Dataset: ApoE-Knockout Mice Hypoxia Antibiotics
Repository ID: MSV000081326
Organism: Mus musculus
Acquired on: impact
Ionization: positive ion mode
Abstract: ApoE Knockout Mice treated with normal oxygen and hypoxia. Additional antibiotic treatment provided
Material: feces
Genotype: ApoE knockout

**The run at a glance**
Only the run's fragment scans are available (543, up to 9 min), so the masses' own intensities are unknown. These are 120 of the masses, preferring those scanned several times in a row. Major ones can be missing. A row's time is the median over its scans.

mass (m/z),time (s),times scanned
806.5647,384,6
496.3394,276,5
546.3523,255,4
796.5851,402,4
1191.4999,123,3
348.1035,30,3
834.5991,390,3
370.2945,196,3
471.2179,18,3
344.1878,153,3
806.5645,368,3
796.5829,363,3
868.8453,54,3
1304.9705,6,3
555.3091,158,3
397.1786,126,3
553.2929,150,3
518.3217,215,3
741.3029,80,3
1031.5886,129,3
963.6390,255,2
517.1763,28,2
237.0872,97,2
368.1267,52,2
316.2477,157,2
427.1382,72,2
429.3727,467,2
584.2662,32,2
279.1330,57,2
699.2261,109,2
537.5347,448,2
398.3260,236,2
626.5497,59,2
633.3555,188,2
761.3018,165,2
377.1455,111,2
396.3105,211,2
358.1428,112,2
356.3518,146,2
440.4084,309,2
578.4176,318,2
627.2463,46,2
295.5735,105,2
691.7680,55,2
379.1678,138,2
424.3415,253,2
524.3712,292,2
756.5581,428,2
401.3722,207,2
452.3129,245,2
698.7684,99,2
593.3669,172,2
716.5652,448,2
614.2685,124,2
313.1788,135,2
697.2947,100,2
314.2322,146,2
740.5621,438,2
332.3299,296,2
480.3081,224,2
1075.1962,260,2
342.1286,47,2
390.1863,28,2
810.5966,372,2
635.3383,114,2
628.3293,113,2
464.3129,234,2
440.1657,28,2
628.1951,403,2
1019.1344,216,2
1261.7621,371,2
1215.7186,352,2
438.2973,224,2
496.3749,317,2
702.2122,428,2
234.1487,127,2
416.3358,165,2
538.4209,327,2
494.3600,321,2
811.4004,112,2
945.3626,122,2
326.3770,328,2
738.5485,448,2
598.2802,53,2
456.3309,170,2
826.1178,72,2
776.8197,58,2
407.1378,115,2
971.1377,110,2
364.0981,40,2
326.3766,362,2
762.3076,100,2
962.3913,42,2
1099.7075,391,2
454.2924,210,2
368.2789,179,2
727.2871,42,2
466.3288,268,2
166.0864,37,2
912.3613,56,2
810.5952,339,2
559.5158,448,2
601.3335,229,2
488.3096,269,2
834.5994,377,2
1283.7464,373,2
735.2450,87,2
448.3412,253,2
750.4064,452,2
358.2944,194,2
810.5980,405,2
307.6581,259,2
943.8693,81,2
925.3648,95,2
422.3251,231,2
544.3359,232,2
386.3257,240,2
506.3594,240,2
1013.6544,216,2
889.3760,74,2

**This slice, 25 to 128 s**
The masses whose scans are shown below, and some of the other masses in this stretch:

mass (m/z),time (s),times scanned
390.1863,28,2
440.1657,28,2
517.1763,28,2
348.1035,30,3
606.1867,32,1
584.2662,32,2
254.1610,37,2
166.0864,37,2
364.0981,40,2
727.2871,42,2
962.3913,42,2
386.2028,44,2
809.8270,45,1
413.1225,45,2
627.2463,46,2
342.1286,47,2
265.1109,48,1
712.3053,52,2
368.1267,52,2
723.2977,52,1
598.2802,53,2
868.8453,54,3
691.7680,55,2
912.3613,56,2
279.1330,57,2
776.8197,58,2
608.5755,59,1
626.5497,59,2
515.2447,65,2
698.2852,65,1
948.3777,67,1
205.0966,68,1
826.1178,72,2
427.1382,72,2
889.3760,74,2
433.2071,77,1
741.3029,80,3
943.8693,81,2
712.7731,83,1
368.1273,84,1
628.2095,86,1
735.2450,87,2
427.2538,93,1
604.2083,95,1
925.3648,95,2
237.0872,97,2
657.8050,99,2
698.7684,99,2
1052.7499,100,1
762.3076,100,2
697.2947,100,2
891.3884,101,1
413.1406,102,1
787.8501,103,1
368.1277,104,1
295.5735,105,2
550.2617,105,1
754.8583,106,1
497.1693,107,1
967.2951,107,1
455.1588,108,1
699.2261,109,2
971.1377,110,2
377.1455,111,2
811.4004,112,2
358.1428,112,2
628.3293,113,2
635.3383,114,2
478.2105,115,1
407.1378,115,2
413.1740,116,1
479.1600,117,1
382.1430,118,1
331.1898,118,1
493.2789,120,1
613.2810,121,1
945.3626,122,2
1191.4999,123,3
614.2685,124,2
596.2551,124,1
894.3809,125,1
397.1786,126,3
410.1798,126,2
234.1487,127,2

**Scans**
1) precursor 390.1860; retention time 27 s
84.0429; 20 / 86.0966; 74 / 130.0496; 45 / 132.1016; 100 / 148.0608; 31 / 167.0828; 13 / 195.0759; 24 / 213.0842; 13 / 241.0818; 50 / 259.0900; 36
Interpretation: Likely formula C16H27N3O8 ([M+H]+, ion C16H28N3O8+). Likely class: Polypeptides.
Peak formulas, by exact mass: 86.0966 C5H12N+ | 130.0496 C5H8NO3+ | 132.1016 C6H14NO2+ | 148.0608 C5H10NO4+ | 195.0759 C9H11N2O3+ | 241.0818 C10H13N2O5+
Candidates for C16H27N3O8 [M+H]+, with the chance of each: Glu-Glu-Ile, CCC(C)C(NC(=O)C(CCC(=O)O)NC(=O)C(N)CCC(=O)O)C(=O)O: 0.13 | Glu-Glu-Leu, CC(C)CC(NC(=O)C(CCC(=O)O)NC(=O)C(N)CCC(=O)O)C(=O)O: 0.09 | something else: 0.78

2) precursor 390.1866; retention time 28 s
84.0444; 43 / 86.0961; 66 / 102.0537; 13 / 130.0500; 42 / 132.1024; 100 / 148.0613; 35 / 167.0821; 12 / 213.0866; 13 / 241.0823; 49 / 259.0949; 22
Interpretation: [M+H]+ of C16H27N3O8; a weak lead is Glu-Glu-Ile, CCC(C)C(NC(=O)C(CCC(=O)O)NC(=O)C(N)CCC(=O)O)C(=O)O or something close to it. Likely class: Polypeptides.
Peak formulas, by exact mass: 84.0444 C4H6NO+ | 86.0961 C5H12N+ | 130.0500 C5H8NO3+ | 132.1024 C6H14NO2+ | 213.0866 C9H13N2O4+ | 241.0823 C10H13N2O5+ | 259.0949 C15H15O4+
Candidates for C16H27N3O8 [M+H]+, with the chance of each: Glu-Glu-Ile, CCC(C)C(NC(=O)C(CCC(=O)O)NC(=O)C(N)CCC(=O)O)C(=O)O: 0.13 | Glu-Glu-Leu, CC(C)CC(NC(=O)C(CCC(=O)O)NC(=O)C(N)CCC(=O)O)C(=O)O: 0.09 | something else: 0.78

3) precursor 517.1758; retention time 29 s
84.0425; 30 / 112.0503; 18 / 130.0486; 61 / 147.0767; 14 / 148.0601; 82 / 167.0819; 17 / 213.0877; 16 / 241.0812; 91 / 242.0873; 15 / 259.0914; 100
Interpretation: Composition C20H29N4O12+; not identified further. Likely class: Carboxylic acids and derivatives.
Peak formulas, by exact mass: 112.0503 C4H6N3O+ | 147.0767 C5H11N2O3+ | 148.0601 C5H10NO4+ | 167.0819 C8H11N2O2+ | 241.0812 C10H13N2O5+ | 259.0914 C10H15N2O6+

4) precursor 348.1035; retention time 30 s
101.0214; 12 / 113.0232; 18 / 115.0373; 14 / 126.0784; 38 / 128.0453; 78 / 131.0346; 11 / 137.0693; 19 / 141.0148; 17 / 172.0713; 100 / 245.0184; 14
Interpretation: Likely Cc1ncc([N+](=O)[O-])n1CCOC1OC(C(=O)O)C(O)C(O)C1O or a close isomer (C12H17N3O9, [M+H]+). Likely class: Organooxygen compounds.
Peak formulas, by exact mass: 113.0232 C5H5O3+ | 128.0453 C4H6N3O2+ | 172.0713 C6H10N3O3+

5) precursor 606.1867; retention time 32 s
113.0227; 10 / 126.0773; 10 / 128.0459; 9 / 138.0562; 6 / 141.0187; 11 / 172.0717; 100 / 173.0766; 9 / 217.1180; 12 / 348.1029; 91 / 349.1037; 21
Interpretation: Fragments with one fitting formula: 141.0187 C6H5O4+, 113.0227 C5H5O3+.

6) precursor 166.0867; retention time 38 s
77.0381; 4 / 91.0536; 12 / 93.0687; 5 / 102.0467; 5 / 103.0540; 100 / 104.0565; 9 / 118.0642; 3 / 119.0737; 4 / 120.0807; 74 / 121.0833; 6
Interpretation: [M+H]+ of Phenylalanine (C9H11NO2); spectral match. NC(Cc1ccccc1)C(=O)O. Compound class: Organic acids and derivatives / Carboxylic acids and derivatives.
Peak formulas, by exact mass: 91.0536 C7H7+ benzyl/tropylium | 93.0687 C7H9+ from *Cc1ccccc1 | 103.0540 C8H7+ (loss of CH5NO2) | 120.0807 C8H10N+ phenylalanine immonium

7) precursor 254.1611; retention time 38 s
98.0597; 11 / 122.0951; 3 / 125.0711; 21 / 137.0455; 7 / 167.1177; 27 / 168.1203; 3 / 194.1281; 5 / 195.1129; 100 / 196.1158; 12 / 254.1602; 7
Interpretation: [M+H]+ of C11H19N5O2; a weak lead is Verpacamide A, NC(N)=NCCCC1NC(=O)C2CCCN2C1=O or something close to it. Likely class: Carboxylic acids and derivatives.
Peak formulas, by exact mass: 98.0597 C5H8NO+ | 125.0711 C6H9N2O+ | 137.0455 C5H5N4O+ | 167.1177 C9H15N2O+ (loss of C2H5N3O) | 194.1281 C10H16N3O+ (loss of CH4N2O) | 195.1129 C10H15N2O2+ (loss of CH5N3) | 254.1602 C11H20N5O2+ precursor

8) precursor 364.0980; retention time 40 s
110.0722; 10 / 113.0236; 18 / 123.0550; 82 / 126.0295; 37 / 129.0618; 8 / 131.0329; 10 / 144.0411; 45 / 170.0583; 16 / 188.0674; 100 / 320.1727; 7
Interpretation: Likely formula C12H17N3O10 ([M+H]+, ion C12H18N3O10+). Likely class: Organooxygen compounds.
Peak formulas, by exact mass: 113.0236 C5H5O3+ | 123.0550 C6H7N2O+ | 126.0295 C4H4N3O2+ | 131.0329 C5H7O4+
Candidates for C12H17N3O10 [M+H]+, with the chance of each: O=C(O)C1OC(OCCn2c([N+](=O)[O-])cnc2CO)C(O)C(O)C1O: 0.48 | O=C(O)C1OC(OCc2ncc([N+](=O)[O-])n2CCO)C(O)C(O)C1O (in silico): 0.08 | something else: 0.44

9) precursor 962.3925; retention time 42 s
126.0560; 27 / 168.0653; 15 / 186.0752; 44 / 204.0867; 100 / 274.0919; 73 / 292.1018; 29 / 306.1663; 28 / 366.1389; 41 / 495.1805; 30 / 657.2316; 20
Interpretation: Fragments with one fitting formula: 168.0653 C8H10NO3+.

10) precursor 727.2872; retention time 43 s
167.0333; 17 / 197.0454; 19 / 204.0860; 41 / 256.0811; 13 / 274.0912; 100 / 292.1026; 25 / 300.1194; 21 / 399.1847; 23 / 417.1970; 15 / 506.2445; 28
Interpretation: Tentative formulas, best first: C28H47N4O18+, score 0.71. The first would be C28H46N4O18 as [M+H]+. If C28H47N4O18+: assigned product ions: 506.2445 C19H40NO14+, 300.1194 C12H18N3O6+, 292.1026 C11H18NO8+, 274.0912 C11H16NO7+, 256.0811 C11H14NO6+, 204.0860 C8H14NO5+, 167.0333 C8H7O4+.

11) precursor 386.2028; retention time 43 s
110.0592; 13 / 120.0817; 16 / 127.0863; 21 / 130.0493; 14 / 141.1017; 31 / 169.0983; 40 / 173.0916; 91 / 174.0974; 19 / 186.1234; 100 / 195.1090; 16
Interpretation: Likely formula C16H27N5O6 ([M+H]+, ion C16H28N5O6+). This scan alone may not settle the call.
Peak formulas, by exact mass: 110.0592 C6H8NO+ | 127.0863 C6H11N2O+ | 130.0493 C5H8NO3+ | 141.1017 C7H13N2O+ | 173.0916 C7H13N2O3+ | 186.1234 C8H16N3O2+ | 195.1090 C5H15N4O4+
Candidates for C16H27N5O6 [M+H]+, with the chance of each: CC(C)C(NC(=O)C(N)CC(N)=O)C(=O)N1CCCC1C(=O)NCC(=O)O (in silico): 0.17 | something else: 0.83

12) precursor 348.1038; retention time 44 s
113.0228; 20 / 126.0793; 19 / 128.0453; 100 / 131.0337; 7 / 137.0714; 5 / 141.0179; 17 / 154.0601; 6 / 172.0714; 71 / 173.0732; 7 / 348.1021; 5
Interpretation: Likely Cc1ncc([N+](=O)[O-])n1CCOC1OC(C(=O)O)C(O)C(O)C1O or a close isomer (C12H17N3O9, [M+H]+). Likely class: Organooxygen compounds.
Peak formulas, by exact mass: 113.0228 C5H5O3+ | 128.0453 C4H6N3O2+ | 131.0337 C5H7O4+ | 137.0714 C7H9N2O+ | 141.0179 C6H5O4+ | 154.0601 C6H8N3O2+ | 172.0714 C6H10N3O3+ | 348.1021 C12H18N3O9+ precursor

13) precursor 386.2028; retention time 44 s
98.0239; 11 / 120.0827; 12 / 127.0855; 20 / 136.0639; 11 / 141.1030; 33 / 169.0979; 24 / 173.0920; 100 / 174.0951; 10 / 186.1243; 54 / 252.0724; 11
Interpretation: Likely formula C16H27N5O6 ([M+H]+, ion C16H28N5O6+).
Peak formulas, by exact mass: 98.0239 C4H4NO2+ | 127.0855 C6H11N2O+ | 173.0920 C7H13N2O3+ | 252.0724 C11H12N2O5+•
Candidates for C16H27N5O6 [M+H]+, with the chance of each: CC(C)C(NC(=O)C(N)CC(N)=O)C(=O)N1CCCC1C(=O)NCC(=O)O (in silico): 0.18 | something else: 0.82

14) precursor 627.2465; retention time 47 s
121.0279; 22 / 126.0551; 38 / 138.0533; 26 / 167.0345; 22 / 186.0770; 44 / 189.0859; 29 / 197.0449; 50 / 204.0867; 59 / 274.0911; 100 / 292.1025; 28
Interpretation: Fragments with one fitting formula: 126.0551 C6H8NO2+.

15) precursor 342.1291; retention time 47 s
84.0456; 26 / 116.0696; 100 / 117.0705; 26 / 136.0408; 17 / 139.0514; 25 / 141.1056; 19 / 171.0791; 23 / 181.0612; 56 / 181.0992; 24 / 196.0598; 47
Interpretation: Tentative composition C14H20N3O7+.
Peak formulas, by exact mass: 116.0696 C5H10NO2+ | 171.0791 C12H11O+ | 181.0612 C8H9N2O3+ | 196.0598 C9H10NO4+

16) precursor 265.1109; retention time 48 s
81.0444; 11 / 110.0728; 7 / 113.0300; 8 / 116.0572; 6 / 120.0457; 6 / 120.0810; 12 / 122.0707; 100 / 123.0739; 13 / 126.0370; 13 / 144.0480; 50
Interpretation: Composition C12H17N4OS+; not identified further. Likely class: Diazines.
Peak formulas, by exact mass: 81.0444 C4H5N2+ | 120.0810 C8H10N+ | 122.0707 C6H8N3+ | 126.0370 C6H8NS+ | 144.0480 C6H10NOS+

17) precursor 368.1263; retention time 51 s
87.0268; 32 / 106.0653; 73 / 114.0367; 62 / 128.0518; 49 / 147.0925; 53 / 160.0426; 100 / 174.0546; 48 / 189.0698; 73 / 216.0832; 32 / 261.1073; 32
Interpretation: Likely formula C16H21N3O5S ([M+H]+, ion C16H22N3O5S+). Likely class: Carboxylic acids and derivatives.
Peak formulas, by exact mass: 87.0268 C4H7S+ | 106.0653 C7H8N+ | 114.0367 C5H8NS+ | 128.0518 C6H10NS+ | 160.0426 C6H10NO2S+ | 174.0546 C10H8NO2+ | 216.0832 C13H14NS+
Candidates for C16H21N3O5S [M+H]+, with the chance of each: CC1(C)SC(C(NC(=O)C(N)c2ccccc2)C(=O)O)NC1C(=O)O: 0.48 | something else: 0.52

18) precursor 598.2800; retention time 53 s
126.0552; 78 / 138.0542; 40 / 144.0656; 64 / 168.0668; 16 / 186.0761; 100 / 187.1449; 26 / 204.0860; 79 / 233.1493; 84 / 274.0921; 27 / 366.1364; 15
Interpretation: Likely formula C24H43N3O14 ([M+H]+, ion C24H44N3O14+). Likely class: Organooxygen compounds.
Peak formulas, by exact mass: 126.0552 C6H8NO2+ | 138.0542 C7H8NO2+ | 144.0656 C6H10NO3+ | 186.0761 C8H12NO4+ | 204.0860 C8H14NO5+ | 233.1493 C10H21N2O4+ | 274.0921 C11H16NO7+
Candidates for C24H43N3O14 [M+H]+, with the chance of each: CCC(C)C(NC(=O)C(N)C(C)OC1OC(CO)C(O)C(OC2OC(CO)C(O)C(O)C2O)C1NC(C)=O)C(=O)O (in silico): 0.08 | CC(=O)NC1C(OC(C)C(N)C(=O)NC(CC(C)C)C(=O)O)OC(CO)C(O)C1OC1OC(CO)C(O)C(O)C1O (in silico): 0.04 | something else: 0.88

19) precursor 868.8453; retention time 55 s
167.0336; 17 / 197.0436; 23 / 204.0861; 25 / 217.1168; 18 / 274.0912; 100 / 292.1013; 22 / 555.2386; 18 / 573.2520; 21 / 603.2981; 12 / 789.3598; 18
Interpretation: No confident match or formula.

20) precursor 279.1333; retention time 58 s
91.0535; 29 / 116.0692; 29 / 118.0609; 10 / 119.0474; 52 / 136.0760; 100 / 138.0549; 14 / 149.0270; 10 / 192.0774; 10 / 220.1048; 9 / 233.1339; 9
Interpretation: Likely formula C14H18N2O4 ([M+H]+, ion C14H19N2O4+). Likely class: Carboxylic acids and derivatives.
Peak formulas, by exact mass: 91.0535 C7H7+ | 136.0760 C8H10NO+ | 138.0549 C7H8NO2+ | 192.0774 C11H12O3+•

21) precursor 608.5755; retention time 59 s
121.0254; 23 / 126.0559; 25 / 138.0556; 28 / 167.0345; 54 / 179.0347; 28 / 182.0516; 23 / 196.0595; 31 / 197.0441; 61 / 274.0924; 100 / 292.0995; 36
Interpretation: No annotation.

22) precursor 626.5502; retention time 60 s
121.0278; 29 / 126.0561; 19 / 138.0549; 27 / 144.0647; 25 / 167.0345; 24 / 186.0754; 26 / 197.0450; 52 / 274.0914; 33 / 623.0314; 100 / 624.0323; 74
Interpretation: Fragments with one fitting formula: 144.0647 C6H10NO3+, 138.0549 C7H8NO2+.

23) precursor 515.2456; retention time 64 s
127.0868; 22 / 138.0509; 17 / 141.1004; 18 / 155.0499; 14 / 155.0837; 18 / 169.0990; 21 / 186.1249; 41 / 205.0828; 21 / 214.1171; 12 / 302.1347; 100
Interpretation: Likely formula C21H34N6O9 ([M+H]+, ion C21H35N6O9+). Likely class: Carboxylic acids and derivatives. This scan alone may not settle the call.
Peak formulas, by exact mass: 127.0868 C6H11N2O+ | 205.0828 C8H9N6O+ | 302.1347 C12H20N3O6+
Candidates for C21H34N6O9 [M+H]+, with the chance of each: CC(C)C(NC(=O)C(N)CC(N)=O)C(=O)N1CCCC1C(=O)NCC(=O)NC(CCC(=O)O)C(=O)O (in silico): 0.19 | something else: 0.81

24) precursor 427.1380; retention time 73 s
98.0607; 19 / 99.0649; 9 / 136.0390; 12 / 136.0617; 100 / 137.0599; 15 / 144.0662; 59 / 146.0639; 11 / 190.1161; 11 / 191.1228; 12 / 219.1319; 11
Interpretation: Tentative composition C16H23N6O6S+.
Peak formulas, by exact mass: 98.0607 C5H8NO+ | 136.0390 C7H6NO2+ | 136.0617 C5H6N5+ | 144.0662 C6H10NO3+ | 146.0639 C6H12NOS+
Candidates for C16H22N6O6S [M+H]+, with the chance of each: CC(=O)NC(CCSCC1OC(n2cnc3c(N)ncnc32)C(O)C1O)C(=O)O (in silico): 0.10 | something else: 0.90

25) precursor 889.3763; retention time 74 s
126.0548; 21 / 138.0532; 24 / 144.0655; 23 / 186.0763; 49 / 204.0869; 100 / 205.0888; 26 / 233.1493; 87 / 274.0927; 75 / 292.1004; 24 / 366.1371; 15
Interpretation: Tentative composition C35H61N4O22+.
Peak formulas, by exact mass: 126.0548 C6H8NO2+ | 138.0532 C5H6N4O+• | 144.0655 C6H10NO3+ | 186.0763 C8H12NO4+ | 204.0869 C8H14NO5+ | 233.1493 C10H21N2O4+ | 274.0927 C11H16NO7+

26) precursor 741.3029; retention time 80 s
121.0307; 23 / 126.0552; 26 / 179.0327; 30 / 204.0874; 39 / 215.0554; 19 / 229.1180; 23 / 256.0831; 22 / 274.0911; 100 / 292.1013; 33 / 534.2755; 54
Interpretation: Fragments with one fitting formula: 126.0552 C6H8NO2+.

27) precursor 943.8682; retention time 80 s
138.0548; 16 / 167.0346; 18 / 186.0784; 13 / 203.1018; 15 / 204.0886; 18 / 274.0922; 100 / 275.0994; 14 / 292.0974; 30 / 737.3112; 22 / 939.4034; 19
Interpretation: Fragments with one fitting formula: 138.0548 C7H8NO2+.

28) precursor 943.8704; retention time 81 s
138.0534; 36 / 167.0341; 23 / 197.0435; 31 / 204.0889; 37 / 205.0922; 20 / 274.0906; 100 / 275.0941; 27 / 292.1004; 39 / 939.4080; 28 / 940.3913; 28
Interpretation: No confident match or formula.

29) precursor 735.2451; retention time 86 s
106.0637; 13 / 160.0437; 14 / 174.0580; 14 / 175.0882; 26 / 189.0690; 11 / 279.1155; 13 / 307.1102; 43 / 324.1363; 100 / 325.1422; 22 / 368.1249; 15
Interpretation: Tentative composition C32H43N6O10S2+. Likely class: Carboxylic acids and derivatives.
Peak formulas, by exact mass: 174.0580 C7H12NO2S+

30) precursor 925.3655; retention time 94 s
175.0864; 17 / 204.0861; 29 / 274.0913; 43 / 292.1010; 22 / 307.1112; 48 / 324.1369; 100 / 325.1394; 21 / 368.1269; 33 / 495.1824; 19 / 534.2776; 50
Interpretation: No confident match or formula.

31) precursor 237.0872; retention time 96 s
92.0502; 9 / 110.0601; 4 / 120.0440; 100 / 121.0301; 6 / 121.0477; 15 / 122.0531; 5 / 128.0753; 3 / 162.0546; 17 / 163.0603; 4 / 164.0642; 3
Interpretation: [M+H]+ of C11H12N2O4; best candidate, uncertain: 2-[(4-acetamidobenzoyl)amino]acetic acid, CC(=O)Nc1ccc(C(=O)NCC(=O)O)cc1. Likely class: Benzene and substituted derivatives. This scan alone may not settle the call.
Peak formulas, by exact mass: 92.0502 C6H6N+ | 120.0440 C7H6NO+ | 162.0546 C9H8NO2+ (loss of C2H5NO2)
Candidates for C11H12N2O4 [M+H]+, with the chance of each: 2-[(4-acetamidobenzoyl)amino]acetic acid, CC(=O)Nc1ccc(C(=O)NCC(=O)O)cc1: 0.68 | something else: 0.32

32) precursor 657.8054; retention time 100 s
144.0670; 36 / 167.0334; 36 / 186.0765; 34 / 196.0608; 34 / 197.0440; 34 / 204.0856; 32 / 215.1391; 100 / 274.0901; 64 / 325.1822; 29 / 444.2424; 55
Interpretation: No confident match or formula.

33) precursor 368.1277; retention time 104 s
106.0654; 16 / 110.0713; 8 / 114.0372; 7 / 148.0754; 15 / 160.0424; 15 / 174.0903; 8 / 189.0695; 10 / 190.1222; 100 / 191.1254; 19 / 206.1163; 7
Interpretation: Tentative composition C16H22N3O5S+.
Peak formulas, by exact mass: 106.0654 C7H8N+ | 110.0713 C5H8N3+ | 114.0372 C5H8NS+ | 148.0754 C9H10NO+ | 160.0424 C6H10NO2S+ | 174.0903 C11H12NO+ | 190.1222 C12H16NO+ | 206.1163 C12H16NO2+
Candidates for C16H21N3O5S [M+H]+, with the chance of each: CC1(C)SC(C(NC(=O)C(N)c2ccccc2)C(=O)O)NC1C(=O)O: 0.39 | CC1(C)SC(C(NC(=O)C(N)c2ccccc2)C2OO2)NC1C(=O)O: 0.03 | CC(C)(S)C(N=CC(NC(=O)C(N)c1ccccc1)C(=O)O)C(=O)O (in silico): 0.03 | something else: 0.55

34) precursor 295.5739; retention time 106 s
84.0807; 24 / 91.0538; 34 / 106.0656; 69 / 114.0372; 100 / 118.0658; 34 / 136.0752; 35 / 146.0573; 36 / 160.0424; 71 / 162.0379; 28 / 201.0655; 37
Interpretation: Fragments with one fitting formula: 91.0538 C7H7+, 84.0807 C5H10N+. Often a marker: 91.0538 (benzyl or tropylium), 84.0807 (lysine or pipecolate immonium); isomers are possible.

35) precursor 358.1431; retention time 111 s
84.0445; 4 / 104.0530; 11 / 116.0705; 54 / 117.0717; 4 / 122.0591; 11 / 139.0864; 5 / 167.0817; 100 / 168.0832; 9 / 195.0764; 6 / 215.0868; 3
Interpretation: Likely formula C15H23N3O5S ([M+H]+, ion C15H24N3O5S+).
Peak formulas, by exact mass: 104.0530 C4H10NS+ | 116.0705 C5H10NO2+ | 122.0591 C7H8NO+ | 139.0864 C7H11N2O+ | 167.0817 C8H11N2O2+ | 195.0764 C9H11N2O3+
Candidates, with the chance of each: CSCCC(NC(=O)C1CCC(=O)N1)C(=O)N1CCCC1C(=O)O as [M+H]+ (in silico): 0.20 | Glu-Met-Pro, CSCCC(NC(=O)C(N)CCC(=O)O)C(=O)N1CCCC1C(=O)O as [M+H-H2O]+: 0.04 | something else: 0.76

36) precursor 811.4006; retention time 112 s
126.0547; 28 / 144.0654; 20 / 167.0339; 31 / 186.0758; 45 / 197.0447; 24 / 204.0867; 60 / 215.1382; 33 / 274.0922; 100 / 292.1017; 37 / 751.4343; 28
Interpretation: Fragments with one fitting formula: 144.0654 C6H10NO3+, 126.0547 C6H8NO2+.

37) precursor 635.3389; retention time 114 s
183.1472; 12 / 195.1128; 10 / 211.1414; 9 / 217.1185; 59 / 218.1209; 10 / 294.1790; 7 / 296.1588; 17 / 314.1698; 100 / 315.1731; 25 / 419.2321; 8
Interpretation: Likely formula C30H46N6O9 ([M+H]+, ion C30H47N6O9+).
Peak formulas, by exact mass: 195.1128 C10H15N2O2+ | 296.1588 C14H22N3O4+ | 314.1698 C14H24N3O5+
Candidates for C30H46N6O9 [M+H]+, with the chance of each: CC(C)CC(NC(=O)C1CCCN1C(=O)C1CCC(=O)N1)C(=O)N1CCCC1C(=O)N1CCCC1C(=O)NC(C(=O)O)C(C)O (in silico): 0.13 | CCC(C)C(NC(=O)C1CCCN1C(=O)C1CCC(=O)N1)C(=O)N1CCCC1C(=O)N1CCCC1C(=O)NC(C(=O)O)C(C)O (in silico): 0.03 | something else: 0.84

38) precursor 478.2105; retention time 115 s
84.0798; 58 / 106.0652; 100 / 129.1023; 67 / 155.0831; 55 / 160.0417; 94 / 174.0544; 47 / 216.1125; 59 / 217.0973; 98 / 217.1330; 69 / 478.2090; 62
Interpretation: Fragments with one fitting formula: 129.1023 C6H13N2O+, 106.0652 C7H8N+, 84.0798 C5H10N+. Often a marker: 84.0798 (lysine or pipecolate immonium); isomers are possible.

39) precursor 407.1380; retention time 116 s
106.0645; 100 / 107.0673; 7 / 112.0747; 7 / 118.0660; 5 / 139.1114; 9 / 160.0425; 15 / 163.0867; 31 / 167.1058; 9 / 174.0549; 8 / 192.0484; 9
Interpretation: [M+H]+ of C18H22N4O5S; a weak lead is CC1(C)SC2C(NC(=O)C(NC(=O)CN)c3ccccc3)C(=O)N2C1C(=O)O or something close to it. Likely class: Peptidomimetics.
Peak formulas, by exact mass: 106.0645 C7H8N+ | 112.0747 C6H10NO+ | 139.1114 C9H15O+ | 160.0425 C6H10NO2S+ | 163.0867 C9H11N2O+ | 167.1058 C10H15O2+ | 174.0549 C10H8NO2+
Candidates for C18H22N4O5S [M+H]+, with the chance of each: CC1(C)SC2C(NC(=O)C(NC(=O)CN)c3ccccc3)C(=O)N2C1C(=O)O: 0.38 | CNC(=O)NC(C(=O)NC1C(=O)N2C1SC(C)(C)C2C(=O)O)c1ccccc1: 0.07 | something else: 0.55

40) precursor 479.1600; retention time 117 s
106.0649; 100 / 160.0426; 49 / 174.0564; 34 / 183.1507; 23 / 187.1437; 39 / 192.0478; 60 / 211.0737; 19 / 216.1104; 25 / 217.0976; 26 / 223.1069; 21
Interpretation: Likely formula C21H26N4O7S ([M+H]+, ion C21H27N4O7S+).
Peak formulas, by exact mass: 106.0649 C7H8N+ | 160.0426 C6H10NO2S+ | 187.1437 C9H19N2O2+ | 192.0478 C10H10NOS+ | 217.0976 C12H13N2O2+ | 223.1069 C11H15N2O3+
Candidates for C21H26N4O7S [M+H]+, with the chance of each: CC1(C)SC2C(NC(=O)C(NC(=O)CCC(N)C(=O)O)c3ccccc3)C(=O)N2C1C(=O)O (in silico): 0.20 | something else: 0.80

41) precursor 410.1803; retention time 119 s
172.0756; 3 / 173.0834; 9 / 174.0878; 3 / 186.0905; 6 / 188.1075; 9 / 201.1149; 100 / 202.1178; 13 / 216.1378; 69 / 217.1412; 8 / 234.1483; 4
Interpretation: Tentative composition C20H28NO8+. This scan alone may not settle the call.
Peak formulas, by exact mass: 186.0905 C12H12NO+ | 188.1075 C12H14NO+ | 201.1149 C13H15NO+• | 216.1378 C14H18NO+

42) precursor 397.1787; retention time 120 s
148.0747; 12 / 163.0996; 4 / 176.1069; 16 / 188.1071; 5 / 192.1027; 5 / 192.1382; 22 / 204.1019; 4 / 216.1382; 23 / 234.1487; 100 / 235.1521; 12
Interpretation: Tentative composition C19H29N2O5S+.
Peak formulas, by exact mass: 148.0747 C9H10NO+ | 176.1069 C11H14NO+ | 188.1071 C12H14NO+ | 192.1382 C12H18NO+ | 204.1019 C12H14NO2+ | 216.1382 C14H18NO+ | 234.1487 C14H20NO2+

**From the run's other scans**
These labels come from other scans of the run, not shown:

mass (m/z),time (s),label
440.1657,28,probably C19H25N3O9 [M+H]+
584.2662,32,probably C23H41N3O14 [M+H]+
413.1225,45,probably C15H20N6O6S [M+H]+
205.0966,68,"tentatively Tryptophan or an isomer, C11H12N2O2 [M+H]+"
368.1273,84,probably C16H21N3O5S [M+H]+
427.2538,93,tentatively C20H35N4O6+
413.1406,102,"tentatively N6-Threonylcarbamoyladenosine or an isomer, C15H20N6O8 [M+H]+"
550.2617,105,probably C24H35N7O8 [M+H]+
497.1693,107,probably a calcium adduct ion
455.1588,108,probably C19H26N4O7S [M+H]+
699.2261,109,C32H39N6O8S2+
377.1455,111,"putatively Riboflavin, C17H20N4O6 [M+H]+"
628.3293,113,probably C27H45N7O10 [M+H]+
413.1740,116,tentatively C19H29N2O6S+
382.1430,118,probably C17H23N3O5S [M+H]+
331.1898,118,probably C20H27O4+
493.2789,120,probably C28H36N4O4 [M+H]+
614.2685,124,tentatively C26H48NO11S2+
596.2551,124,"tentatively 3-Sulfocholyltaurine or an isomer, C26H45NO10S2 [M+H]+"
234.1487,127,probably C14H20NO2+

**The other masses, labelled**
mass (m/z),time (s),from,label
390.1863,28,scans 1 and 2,"tentatively Glu-Glu-Ile or an isomer, C16H27N3O8 [M+H]+"
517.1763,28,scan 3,C20H29N4O12+
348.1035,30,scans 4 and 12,"likely Cc1ncc([N+](=O)[O-])n1CCOC1OC(C(=O)O)C(O)C(O)C1O or an isomer, C12H17N3O9 [M+H]+"
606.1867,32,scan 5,unlabelled
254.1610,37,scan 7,"tentatively Verpacamide A or an isomer, C11H19N5O2 [M+H]+"
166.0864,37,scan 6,"putatively Phenylalanine, C9H11NO2 [M+H]+"
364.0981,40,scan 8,probably C12H17N3O10 [M+H]+
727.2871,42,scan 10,unlabelled
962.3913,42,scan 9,unlabelled
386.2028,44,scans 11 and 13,probably C16H27N5O6 [M+H]+
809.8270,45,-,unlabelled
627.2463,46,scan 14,unlabelled
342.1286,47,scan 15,tentatively C14H20N3O7+
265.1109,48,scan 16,C12H17N4OS+
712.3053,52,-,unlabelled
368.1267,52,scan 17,probably C16H21N3O5S [M+H]+
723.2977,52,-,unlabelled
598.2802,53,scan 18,probably C24H43N3O14 [M+H]+
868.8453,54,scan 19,unlabelled
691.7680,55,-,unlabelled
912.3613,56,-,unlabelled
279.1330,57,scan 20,probably C14H18N2O4 [M+H]+
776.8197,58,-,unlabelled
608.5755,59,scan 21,unlabelled
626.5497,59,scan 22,unlabelled
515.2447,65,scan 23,probably C21H34N6O9 [M+H]+
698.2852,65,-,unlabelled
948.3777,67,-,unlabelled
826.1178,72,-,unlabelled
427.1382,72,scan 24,tentatively C16H23N6O6S+
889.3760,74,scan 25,tentatively C35H61N4O22+
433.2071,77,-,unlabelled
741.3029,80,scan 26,unlabelled
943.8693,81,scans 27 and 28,unlabelled
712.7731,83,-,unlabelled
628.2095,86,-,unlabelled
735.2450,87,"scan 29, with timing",probably [2M+H]+ of the molecule that gives 368.1273 (C16H21N3O5S)
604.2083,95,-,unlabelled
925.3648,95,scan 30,unlabelled
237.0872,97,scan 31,"tentatively 2-[(4-acetamidobenzoyl)amino]acetic acid, C11H12N2O4 [M+H]+"
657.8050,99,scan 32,unlabelled
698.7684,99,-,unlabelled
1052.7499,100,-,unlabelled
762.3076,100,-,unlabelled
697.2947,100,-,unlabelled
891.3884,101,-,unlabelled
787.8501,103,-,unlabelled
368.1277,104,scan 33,tentatively C16H22N3O5S+
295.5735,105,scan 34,unlabelled
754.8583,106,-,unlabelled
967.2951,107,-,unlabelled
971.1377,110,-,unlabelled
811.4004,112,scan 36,unlabelled
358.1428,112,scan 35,probably C15H23N3O5S [M+H]+
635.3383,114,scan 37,probably C30H46N6O9 [M+H]+
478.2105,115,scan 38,unlabelled
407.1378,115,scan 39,"tentatively CC1(C)SC2C(NC(=O)C(NC(=O)CN)c3ccccc3)C(=O)N2C1C(=O)O or an isomer, C18H22N4O5S [M+H]+"
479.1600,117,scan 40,probably C21H26N4O7S [M+H]+
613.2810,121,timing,probably [M+NH4]+ of the molecule that gives 596.2551 (tentatively 3-Sulfocholyltaurine or an isomer)
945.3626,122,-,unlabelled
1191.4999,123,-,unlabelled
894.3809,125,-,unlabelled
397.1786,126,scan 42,tentatively C19H29N2O5S+
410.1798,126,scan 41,tentatively C20H28NO8+

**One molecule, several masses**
- At 84 s, 2 masses probably come from one molecule, C16H21N3O5S: 368.1273 [M+H]+ and 735.2450 [2M+H]+.
- At 124 s, 2 masses probably come from one molecule, tentatively 3-Sulfocholyltaurine or an isomer (C26H45NO10S2): 596.2551 [M+H]+ and 613.2810 [M+NH4]+.